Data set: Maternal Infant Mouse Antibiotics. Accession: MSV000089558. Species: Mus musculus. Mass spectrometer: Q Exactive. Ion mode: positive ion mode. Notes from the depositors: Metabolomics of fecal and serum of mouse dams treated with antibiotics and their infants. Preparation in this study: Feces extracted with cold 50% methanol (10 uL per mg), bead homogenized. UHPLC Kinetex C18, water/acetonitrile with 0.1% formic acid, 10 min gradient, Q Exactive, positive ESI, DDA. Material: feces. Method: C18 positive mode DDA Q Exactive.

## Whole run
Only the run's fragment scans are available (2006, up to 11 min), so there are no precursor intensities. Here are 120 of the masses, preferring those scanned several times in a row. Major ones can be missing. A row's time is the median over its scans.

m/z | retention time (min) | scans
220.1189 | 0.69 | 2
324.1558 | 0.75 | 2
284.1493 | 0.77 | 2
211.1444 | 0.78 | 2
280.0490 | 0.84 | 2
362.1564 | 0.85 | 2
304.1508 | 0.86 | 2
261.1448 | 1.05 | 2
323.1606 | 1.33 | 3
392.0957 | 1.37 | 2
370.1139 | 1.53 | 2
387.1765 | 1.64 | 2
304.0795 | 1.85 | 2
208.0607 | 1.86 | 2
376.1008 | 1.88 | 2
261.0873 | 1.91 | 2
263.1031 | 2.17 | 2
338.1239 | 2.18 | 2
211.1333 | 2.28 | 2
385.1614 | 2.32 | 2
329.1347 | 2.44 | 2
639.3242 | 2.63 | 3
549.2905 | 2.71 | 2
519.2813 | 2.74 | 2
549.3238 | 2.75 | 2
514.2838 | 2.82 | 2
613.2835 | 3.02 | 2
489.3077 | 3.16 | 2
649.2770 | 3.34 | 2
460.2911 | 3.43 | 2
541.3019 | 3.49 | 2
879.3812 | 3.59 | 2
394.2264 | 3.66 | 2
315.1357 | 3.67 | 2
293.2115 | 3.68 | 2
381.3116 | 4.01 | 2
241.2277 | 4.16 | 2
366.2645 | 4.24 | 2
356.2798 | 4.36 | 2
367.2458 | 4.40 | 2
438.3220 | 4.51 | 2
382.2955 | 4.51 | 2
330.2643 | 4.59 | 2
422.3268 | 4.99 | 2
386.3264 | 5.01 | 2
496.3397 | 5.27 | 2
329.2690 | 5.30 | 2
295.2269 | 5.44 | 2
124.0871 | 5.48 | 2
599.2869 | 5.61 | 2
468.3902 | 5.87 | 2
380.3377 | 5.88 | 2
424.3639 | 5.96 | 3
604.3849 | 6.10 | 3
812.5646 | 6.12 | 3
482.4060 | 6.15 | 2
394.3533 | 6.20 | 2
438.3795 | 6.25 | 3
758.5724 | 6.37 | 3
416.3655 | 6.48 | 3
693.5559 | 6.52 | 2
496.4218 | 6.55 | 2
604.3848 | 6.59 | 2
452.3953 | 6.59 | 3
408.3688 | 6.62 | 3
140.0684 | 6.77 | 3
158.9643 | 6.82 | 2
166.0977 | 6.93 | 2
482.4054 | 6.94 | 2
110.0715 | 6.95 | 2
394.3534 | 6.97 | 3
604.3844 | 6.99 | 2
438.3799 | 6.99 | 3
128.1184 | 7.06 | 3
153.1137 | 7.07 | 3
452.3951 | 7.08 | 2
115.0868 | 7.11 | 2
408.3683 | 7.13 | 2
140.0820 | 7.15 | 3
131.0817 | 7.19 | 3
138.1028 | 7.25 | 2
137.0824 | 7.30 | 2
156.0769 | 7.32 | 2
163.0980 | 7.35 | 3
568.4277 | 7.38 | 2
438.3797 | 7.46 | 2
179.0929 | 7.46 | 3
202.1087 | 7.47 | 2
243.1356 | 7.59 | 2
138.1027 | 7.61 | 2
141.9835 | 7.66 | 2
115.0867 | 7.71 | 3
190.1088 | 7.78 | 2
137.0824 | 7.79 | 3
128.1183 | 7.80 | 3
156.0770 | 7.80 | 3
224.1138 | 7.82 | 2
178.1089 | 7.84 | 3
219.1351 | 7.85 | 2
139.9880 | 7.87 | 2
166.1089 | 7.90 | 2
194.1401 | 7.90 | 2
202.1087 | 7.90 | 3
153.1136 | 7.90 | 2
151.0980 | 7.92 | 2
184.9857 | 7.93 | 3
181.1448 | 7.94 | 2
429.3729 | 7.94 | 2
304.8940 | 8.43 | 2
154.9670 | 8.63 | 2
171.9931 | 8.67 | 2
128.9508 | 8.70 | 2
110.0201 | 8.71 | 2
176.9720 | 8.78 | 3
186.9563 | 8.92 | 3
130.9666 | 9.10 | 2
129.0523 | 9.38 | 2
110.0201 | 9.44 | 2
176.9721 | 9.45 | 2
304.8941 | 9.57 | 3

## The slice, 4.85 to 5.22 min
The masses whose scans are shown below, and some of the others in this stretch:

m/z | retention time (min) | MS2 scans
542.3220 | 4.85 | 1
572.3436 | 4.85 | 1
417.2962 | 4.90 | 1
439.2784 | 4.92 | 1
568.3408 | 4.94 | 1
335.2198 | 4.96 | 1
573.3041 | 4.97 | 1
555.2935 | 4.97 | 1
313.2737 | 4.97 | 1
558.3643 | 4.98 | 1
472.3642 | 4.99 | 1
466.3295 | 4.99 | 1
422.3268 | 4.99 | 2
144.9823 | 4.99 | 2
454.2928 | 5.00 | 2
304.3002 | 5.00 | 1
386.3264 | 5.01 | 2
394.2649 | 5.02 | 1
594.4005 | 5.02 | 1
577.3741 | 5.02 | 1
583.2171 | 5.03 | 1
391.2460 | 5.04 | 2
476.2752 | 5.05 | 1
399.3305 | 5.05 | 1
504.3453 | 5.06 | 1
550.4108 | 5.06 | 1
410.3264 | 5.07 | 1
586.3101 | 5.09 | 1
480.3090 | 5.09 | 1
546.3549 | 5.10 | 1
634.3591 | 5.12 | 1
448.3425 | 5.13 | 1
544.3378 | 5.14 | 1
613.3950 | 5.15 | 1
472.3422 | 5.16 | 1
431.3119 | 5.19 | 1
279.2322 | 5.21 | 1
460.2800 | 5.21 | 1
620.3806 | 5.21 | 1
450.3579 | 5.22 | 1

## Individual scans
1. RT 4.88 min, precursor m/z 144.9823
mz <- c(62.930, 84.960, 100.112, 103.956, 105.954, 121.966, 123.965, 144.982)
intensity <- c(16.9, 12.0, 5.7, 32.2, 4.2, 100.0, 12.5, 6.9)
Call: Reads as inorganic or metal-containing ion. Estimated probability 0.80.

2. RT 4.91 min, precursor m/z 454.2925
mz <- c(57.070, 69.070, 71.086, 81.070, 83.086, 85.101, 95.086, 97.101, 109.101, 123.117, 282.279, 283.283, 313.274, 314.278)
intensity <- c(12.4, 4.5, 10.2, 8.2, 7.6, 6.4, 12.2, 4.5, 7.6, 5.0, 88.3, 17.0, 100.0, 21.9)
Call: lysophosphatidylethanolamine; LPE 16:0; C21H44NO7P; [M+H]+.
Peaks: 313.274 C19H37O3+; 282.279 C18H36NO+; 123.117 C9H15+; 109.101 C8H13+; 97.101 C7H13+; 95.086 C7H11+; 85.101 C6H13+; 83.086 C6H11+; 81.070 C6H9+; 71.086 C5H11+; 69.070 C5H9+; 57.070 C4H9+

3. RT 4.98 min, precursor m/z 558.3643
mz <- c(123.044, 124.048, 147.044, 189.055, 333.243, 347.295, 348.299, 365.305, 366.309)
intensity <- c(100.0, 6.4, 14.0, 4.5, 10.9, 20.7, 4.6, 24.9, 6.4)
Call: Likely formula C29H48O9 ([M+NH4]+, ion C29H52NO9+). Estimated probability 0.96. Class: Fatty Acyls.
Peaks: 365.305 C23H41O3+; 347.295 C23H39O2+; 333.243 C21H33O3+; 189.055 C11H9O3+; 147.044 C9H7O2+; 123.044 C7H7O2+

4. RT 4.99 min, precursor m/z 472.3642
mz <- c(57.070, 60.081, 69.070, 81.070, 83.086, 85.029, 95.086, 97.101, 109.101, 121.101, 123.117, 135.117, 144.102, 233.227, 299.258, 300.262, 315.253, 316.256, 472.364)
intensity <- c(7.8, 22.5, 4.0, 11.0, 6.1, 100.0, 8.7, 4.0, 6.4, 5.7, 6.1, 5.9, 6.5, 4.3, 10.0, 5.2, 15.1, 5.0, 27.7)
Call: Fragments are those of a acylcarnitine. Mass fits CAR 19:1;O2, C26H49NO6, as [M+H]+.
Peaks: 472.364 C26H50NO6+ (precursor); 315.253 C18H35O4+; 299.258 C18H35O3+; 233.227 C17H29+; 144.102 C7H14NO2+; 135.117 C10H15+; 123.117 C9H15+; 121.101 C9H13+; 109.101 C8H13+; 97.101 C7H13+; 95.086 C7H11+; 85.029 C4H5O2+; 83.086 C6H11+; 81.070 C6H9+; 69.070 C5H9+; 60.081 C3H10N+; 57.070 C4H9+

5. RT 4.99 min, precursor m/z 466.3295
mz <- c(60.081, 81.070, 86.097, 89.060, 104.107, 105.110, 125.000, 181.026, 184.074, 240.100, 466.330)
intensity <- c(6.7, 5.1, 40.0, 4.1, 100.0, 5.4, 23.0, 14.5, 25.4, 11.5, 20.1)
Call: [M+H]+ of LPC O-15:1, C23H48NO6P. Estimated probability 0.96.
Peaks: 466.330 C23H49NO6P+ (precursor); 240.100 C8H19NO5P+; 184.074 C5H15NO4P+; 181.026 C5H10O5P+; 125.000 C2H6O4P+; 104.107 C5H14NO+; 86.097 C5H12N+; 81.070 C6H9+; 60.081 C3H10N+

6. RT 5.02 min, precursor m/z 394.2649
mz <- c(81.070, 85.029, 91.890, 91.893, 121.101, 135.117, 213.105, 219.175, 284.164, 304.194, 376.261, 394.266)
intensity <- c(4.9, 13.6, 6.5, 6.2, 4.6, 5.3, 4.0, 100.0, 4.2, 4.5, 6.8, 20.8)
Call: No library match. No confident formula. Small ions: 135.117 C10H15+, 85.029 C4H5O2+.

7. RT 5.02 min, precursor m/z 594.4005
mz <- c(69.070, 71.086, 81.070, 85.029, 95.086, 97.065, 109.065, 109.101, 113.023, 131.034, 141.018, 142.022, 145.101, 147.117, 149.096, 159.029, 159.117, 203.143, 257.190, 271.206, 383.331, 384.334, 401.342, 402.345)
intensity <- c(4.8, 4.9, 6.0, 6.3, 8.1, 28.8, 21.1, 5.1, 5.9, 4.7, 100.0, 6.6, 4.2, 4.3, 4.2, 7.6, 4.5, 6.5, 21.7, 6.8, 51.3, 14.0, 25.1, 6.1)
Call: Likely formula C33H52O8 ([M+NH4]+, ion C33H56NO8+). Estimated probability 0.97. Class: Steroids and steroid derivatives.
Peaks: 401.342 C27H45O2+; 383.331 C27H43O+; 271.206 C19H27O+; 257.190 C18H25O+; 203.143 C14H19O+; 159.117 C12H15+; 159.029 C6H7O5+; 149.096 C10H13O+; 147.117 C11H15+; 145.101 C11H13+; 141.018 C6H5O4+; 131.034 C5H7O4+; 113.023 C5H5O3+; 109.101 C8H13+; 109.065 C7H9O+; 97.065 C6H9O+; 95.086 C7H11+; 85.029 C4H5O2+; 81.070 C6H9+; 71.086 C5H11+; 69.070 C5H9+

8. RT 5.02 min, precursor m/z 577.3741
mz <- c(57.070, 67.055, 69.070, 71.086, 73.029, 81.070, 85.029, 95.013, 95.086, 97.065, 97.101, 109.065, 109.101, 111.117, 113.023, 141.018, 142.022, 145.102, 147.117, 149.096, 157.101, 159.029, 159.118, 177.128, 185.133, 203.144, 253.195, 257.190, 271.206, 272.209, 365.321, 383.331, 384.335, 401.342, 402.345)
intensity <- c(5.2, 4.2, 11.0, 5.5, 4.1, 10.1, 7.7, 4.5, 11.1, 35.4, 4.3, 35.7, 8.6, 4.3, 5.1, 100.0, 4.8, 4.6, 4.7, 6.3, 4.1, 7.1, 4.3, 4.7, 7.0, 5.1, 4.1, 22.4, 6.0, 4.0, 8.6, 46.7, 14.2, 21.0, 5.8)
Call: Appears at about the same time as scan 7, and together they fit one molecule, C33H52O8, as [M+NH4]+ there and [M+H]+ here. That would make the ion C33H53O8+.
Peaks: 401.342 C27H45O2+; 383.331 C27H43O+; 365.321 C27H41+; 271.206 C19H27O+; 257.190 C18H25O+; 253.195 C19H25+; 203.144 C14H19O+; 185.133 C14H17+; 177.128 C12H17O+; 159.118 C12H15+; 159.029 C6H7O5+; 157.101 C12H13+; 149.096 C10H13O+; 147.117 C11H15+; 145.102 C11H13+; 141.018 C6H5O4+; 113.023 C5H5O3+; 111.117 C8H15+; 109.101 C8H13+; 109.065 C7H9O+; 97.101 C7H13+; 97.065 C6H9O+; 95.086 C7H11+; 95.013 C5H3O2+; 85.029 C4H5O2+; 81.070 C6H9+; 73.029 C3H5O2+; 71.086 C5H11+; 69.070 C5H9+; 67.055 C5H7+; 57.070 C4H9+

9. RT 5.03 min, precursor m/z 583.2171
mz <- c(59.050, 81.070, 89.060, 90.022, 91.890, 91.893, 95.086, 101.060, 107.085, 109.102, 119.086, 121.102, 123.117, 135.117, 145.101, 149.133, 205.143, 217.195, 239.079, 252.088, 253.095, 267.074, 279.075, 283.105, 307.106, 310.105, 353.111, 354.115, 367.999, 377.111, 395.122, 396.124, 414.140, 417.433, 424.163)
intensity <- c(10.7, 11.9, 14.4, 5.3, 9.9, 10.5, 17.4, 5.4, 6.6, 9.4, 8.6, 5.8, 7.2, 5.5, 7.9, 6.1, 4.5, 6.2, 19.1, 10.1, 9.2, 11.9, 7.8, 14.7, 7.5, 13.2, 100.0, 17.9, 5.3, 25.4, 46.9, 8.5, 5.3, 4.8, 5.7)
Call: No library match. No confident formula. Small ions: 149.133 C11H17+, 145.101 C11H13+, 135.117 C10H15+, 123.117 C9H15+, 121.102 C9H13+, 119.086 C9H11+, 109.102 C8H13+, 107.085 C8H11+, 101.060 C5H9O2+, 95.086 C7H11+, 89.060 C4H9O2+, 81.070 C6H9+.

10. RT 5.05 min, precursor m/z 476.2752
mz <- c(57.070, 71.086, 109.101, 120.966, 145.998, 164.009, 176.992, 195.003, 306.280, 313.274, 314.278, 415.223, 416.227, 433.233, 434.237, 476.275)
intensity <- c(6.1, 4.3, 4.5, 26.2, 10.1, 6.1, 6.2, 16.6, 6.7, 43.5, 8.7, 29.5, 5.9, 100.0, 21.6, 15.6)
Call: Elutes with scan 2, and together they fit one molecule, C21H44NO7P, as [M+H]+ there and [M+Na]+ here. [M+Na]+ of LPE 16:0, C21H44NO7P; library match, given at the level the spectrum supports. Belongs to lysophosphatidylethanolamine.
Peaks: 476.275 C21H44NNaO7P+ (precursor); 433.233 C19H39NaO7P+ loss of C2H5N; 415.223 C19H37NaO6P+ loss of C2H7NO; 313.274 C19H37O3+; 195.003 C3H9NaO6P+; 176.992 C3H7NaO5P+; 164.009 C2H8NNaO4P+; 145.998 C2H6NNaO3P+; 109.101 C8H13+; 71.086 C5H11+; 57.070 C4H9+

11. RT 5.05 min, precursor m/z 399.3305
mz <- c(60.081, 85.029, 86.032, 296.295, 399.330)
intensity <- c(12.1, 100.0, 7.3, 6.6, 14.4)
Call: The ion is C23H44NO4+. Estimated probability 0.98. Class: Fatty Acyls. The selected precursor is its M+1 isotope peak.

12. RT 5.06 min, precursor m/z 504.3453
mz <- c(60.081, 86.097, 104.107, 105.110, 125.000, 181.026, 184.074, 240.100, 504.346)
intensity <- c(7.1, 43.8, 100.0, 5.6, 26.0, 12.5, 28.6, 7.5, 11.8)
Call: Likely formula C26H50NO6P ([M+H]+, ion C26H51NO6P+). Estimated probability 0.93. Class: Glycerophospholipids.
Peaks: 504.346 C26H51NO6P+ (precursor); 240.100 C8H19NO5P+; 184.074 C5H15NO4P+; 181.026 C5H10O5P+; 125.000 C2H6O4P+; 104.107 C5H14NO+; 86.097 C5H12N+; 60.081 C3H10N+

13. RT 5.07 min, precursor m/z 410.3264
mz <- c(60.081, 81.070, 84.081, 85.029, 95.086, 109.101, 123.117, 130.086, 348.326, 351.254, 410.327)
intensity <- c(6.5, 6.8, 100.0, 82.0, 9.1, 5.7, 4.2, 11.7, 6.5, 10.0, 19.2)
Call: CAR 17:2, C24H43NO4, [M+H]+; acylcarnitine by its class-specific fragments.
Peaks: 410.327 C24H44NO4+ (precursor); 351.254 C21H35O4+ loss of C3H9N; 348.326 C23H42NO+ loss of CH2O3; 130.086 C6H12NO2+; 123.117 C9H15+; 109.101 C8H13+; 95.086 C7H11+; 85.029 C4H5O2+; 84.081 C5H10N+; 81.070 C6H9+; 60.081 C3H10N+

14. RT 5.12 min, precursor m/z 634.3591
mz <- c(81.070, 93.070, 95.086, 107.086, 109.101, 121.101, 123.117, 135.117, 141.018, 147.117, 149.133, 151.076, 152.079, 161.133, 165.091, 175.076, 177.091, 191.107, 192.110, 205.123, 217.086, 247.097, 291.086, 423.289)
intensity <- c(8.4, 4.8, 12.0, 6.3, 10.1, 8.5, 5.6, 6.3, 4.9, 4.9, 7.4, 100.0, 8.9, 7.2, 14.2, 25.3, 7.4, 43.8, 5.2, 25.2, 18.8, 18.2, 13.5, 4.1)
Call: Likely formula C34H48O10 ([M+NH4]+, ion C34H52NO10+). Estimated probability 0.98.
Peaks: 423.289 C28H39O3+; 291.086 C15H15O6+; 247.097 C14H15O4+; 217.086 C13H13O3+; 205.123 C13H17O2+; 191.107 C12H15O2+; 177.091 C11H13O2+; 175.076 C11H11O2+; 165.091 C10H13O2+; 161.133 C12H17+; 151.076 C9H11O2+; 149.133 C11H17+; 147.117 C11H15+; 141.018 C6H5O4+; 135.117 C10H15+; 123.117 C9H15+; 121.101 C9H13+; 109.101 C8H13+; 107.086 C8H11+; 95.086 C7H11+; 93.070 C7H9+; 81.070 C6H9+

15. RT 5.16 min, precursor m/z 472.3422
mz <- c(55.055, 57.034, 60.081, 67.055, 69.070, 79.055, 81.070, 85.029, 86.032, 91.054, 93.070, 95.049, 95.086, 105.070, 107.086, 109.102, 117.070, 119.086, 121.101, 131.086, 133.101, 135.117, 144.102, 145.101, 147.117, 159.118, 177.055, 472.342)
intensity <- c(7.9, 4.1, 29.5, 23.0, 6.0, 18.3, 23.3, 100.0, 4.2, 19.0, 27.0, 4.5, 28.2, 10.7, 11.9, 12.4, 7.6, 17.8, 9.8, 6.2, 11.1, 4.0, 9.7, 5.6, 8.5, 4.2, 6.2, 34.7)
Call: The ion is C29H46NO4+. Estimated probability 1.00. Class: Fatty Acyls.
Peaks: 472.342 C29H46NO4+ (precursor); 177.055 C10H9O3+; 159.118 C12H15+; 147.117 C11H15+; 145.101 C11H13+; 144.102 C7H14NO2+; 135.117 C10H15+; 133.101 C10H13+; 131.086 C10H11+; 121.101 C9H13+; 119.086 C9H11+; 117.070 C9H9+; 109.102 C8H13+; 107.086 C8H11+; 105.070 C8H9+; 95.086 C7H11+; 95.049 C6H7O+; 93.070 C7H9+; 91.054 C7H7+; 85.029 C4H5O2+; 81.070 C6H9+; 79.055 C6H7+; 69.070 C5H9+; 67.055 C5H7+; 60.081 C3H10N+; 57.034 C3H5O+; 55.055 C4H7+

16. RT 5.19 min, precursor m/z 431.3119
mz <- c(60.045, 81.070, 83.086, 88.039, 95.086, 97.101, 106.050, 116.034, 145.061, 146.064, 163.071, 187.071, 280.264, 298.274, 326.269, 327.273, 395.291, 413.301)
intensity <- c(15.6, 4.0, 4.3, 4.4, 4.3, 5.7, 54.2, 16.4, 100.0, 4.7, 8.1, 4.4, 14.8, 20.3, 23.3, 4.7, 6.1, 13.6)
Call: Likely formula C22H42N2O6 ([M+H]+, ion C22H43N2O6+). Estimated probability 0.98. Class: Carboxylic acids and derivatives.
Peaks: 413.301 C22H41N2O5+ loss of H2O; 395.291 C22H39N2O4+ loss of 2 H2O; 326.269 C19H36NO3+; 298.274 C18H36NO2+; 280.264 C18H34NO+; 187.071 C7H11N2O4+; 163.071 C5H11N2O4+; 145.061 C5H9N2O3+; 116.034 C4H6NO3+; 106.050 C3H8NO3+; 97.101 C7H13+; 95.086 C7H11+; 88.039 C3H6NO2+; 83.086 C6H11+; 81.070 C6H9+; 60.045 C2H6NO+

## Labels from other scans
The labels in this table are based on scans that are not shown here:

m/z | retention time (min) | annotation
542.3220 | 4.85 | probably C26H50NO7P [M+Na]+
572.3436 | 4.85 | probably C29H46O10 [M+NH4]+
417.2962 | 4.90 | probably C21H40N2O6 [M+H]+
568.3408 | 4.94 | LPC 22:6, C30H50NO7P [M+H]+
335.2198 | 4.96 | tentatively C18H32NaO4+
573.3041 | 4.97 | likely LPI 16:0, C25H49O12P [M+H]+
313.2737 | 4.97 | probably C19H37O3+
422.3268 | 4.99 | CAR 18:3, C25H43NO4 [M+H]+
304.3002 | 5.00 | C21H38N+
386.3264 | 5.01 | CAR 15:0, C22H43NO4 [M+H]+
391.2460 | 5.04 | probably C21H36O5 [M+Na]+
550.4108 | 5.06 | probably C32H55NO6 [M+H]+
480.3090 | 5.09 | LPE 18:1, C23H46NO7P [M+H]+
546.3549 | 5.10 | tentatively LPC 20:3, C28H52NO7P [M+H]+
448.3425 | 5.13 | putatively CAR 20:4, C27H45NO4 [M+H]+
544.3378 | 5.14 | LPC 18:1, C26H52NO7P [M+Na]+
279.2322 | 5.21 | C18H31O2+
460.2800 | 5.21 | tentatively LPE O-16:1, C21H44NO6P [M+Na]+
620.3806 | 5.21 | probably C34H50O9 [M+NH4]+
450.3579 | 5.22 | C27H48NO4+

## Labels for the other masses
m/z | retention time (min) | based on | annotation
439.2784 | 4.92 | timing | probably [M+Na]+ of the molecule that gives 417.2962 (C21H40N2O6)
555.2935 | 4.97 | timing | probably [M+H-H2O]+ of the molecule that gives 573.3041 (likely LPI 16:0)
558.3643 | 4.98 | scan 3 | probably C29H48O9 [M+NH4]+
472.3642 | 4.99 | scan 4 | CAR 19:1;O2, C26H49NO6 [M+H]+
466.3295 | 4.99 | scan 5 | LPC O-15:1, C23H48NO6P [M+H]+
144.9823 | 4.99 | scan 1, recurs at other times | probably an inorganic or metal-containing ion (perhaps background, or a peak's tail)
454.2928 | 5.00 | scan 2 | LPE 16:0, C21H44NO7P [M+H]+
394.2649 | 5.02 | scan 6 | no label
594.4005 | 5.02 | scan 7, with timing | probably [M+NH4]+ of the molecule that gives 577.3741 (C33H52O8)
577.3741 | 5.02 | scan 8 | probably C33H52O8 [M+H]+
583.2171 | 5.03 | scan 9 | no label
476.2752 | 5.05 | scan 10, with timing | probably [M+Na]+ of the molecule that gives 454.2928 (LPE 16:0)
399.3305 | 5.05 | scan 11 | perhaps an isotope peak of C23H44NO4+
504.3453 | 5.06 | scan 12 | probably C26H50NO6P [M+H]+
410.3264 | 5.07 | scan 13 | CAR 17:2, C24H43NO4 [M+H]+
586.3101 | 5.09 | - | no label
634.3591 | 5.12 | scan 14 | probably C34H48O10 [M+NH4]+
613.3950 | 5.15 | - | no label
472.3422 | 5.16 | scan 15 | C29H46NO4+
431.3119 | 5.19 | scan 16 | probably C22H42N2O6 [M+H]+

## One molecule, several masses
- At 4.90 min, 2 masses probably come from one molecule, C21H40N2O6: 417.2962 [M+H]+ and 439.2784 [M+Na]+.
- At 4.97 min, 2 masses probably come from one molecule, likely LPI 16:0 (C25H49O12P): 573.3041 [M+H]+ and 555.2935 [M+H-H2O]+.
- At 5.00 min, 2 masses probably come from one molecule, LPE 16:0 (C21H44NO7P): 454.2928 [M+H]+ and 476.2752 [M+Na]+.
- At 5.02 min, 2 masses probably come from one molecule, C33H52O8: 577.3741 [M+H]+ and 594.4005 [M+NH4]+.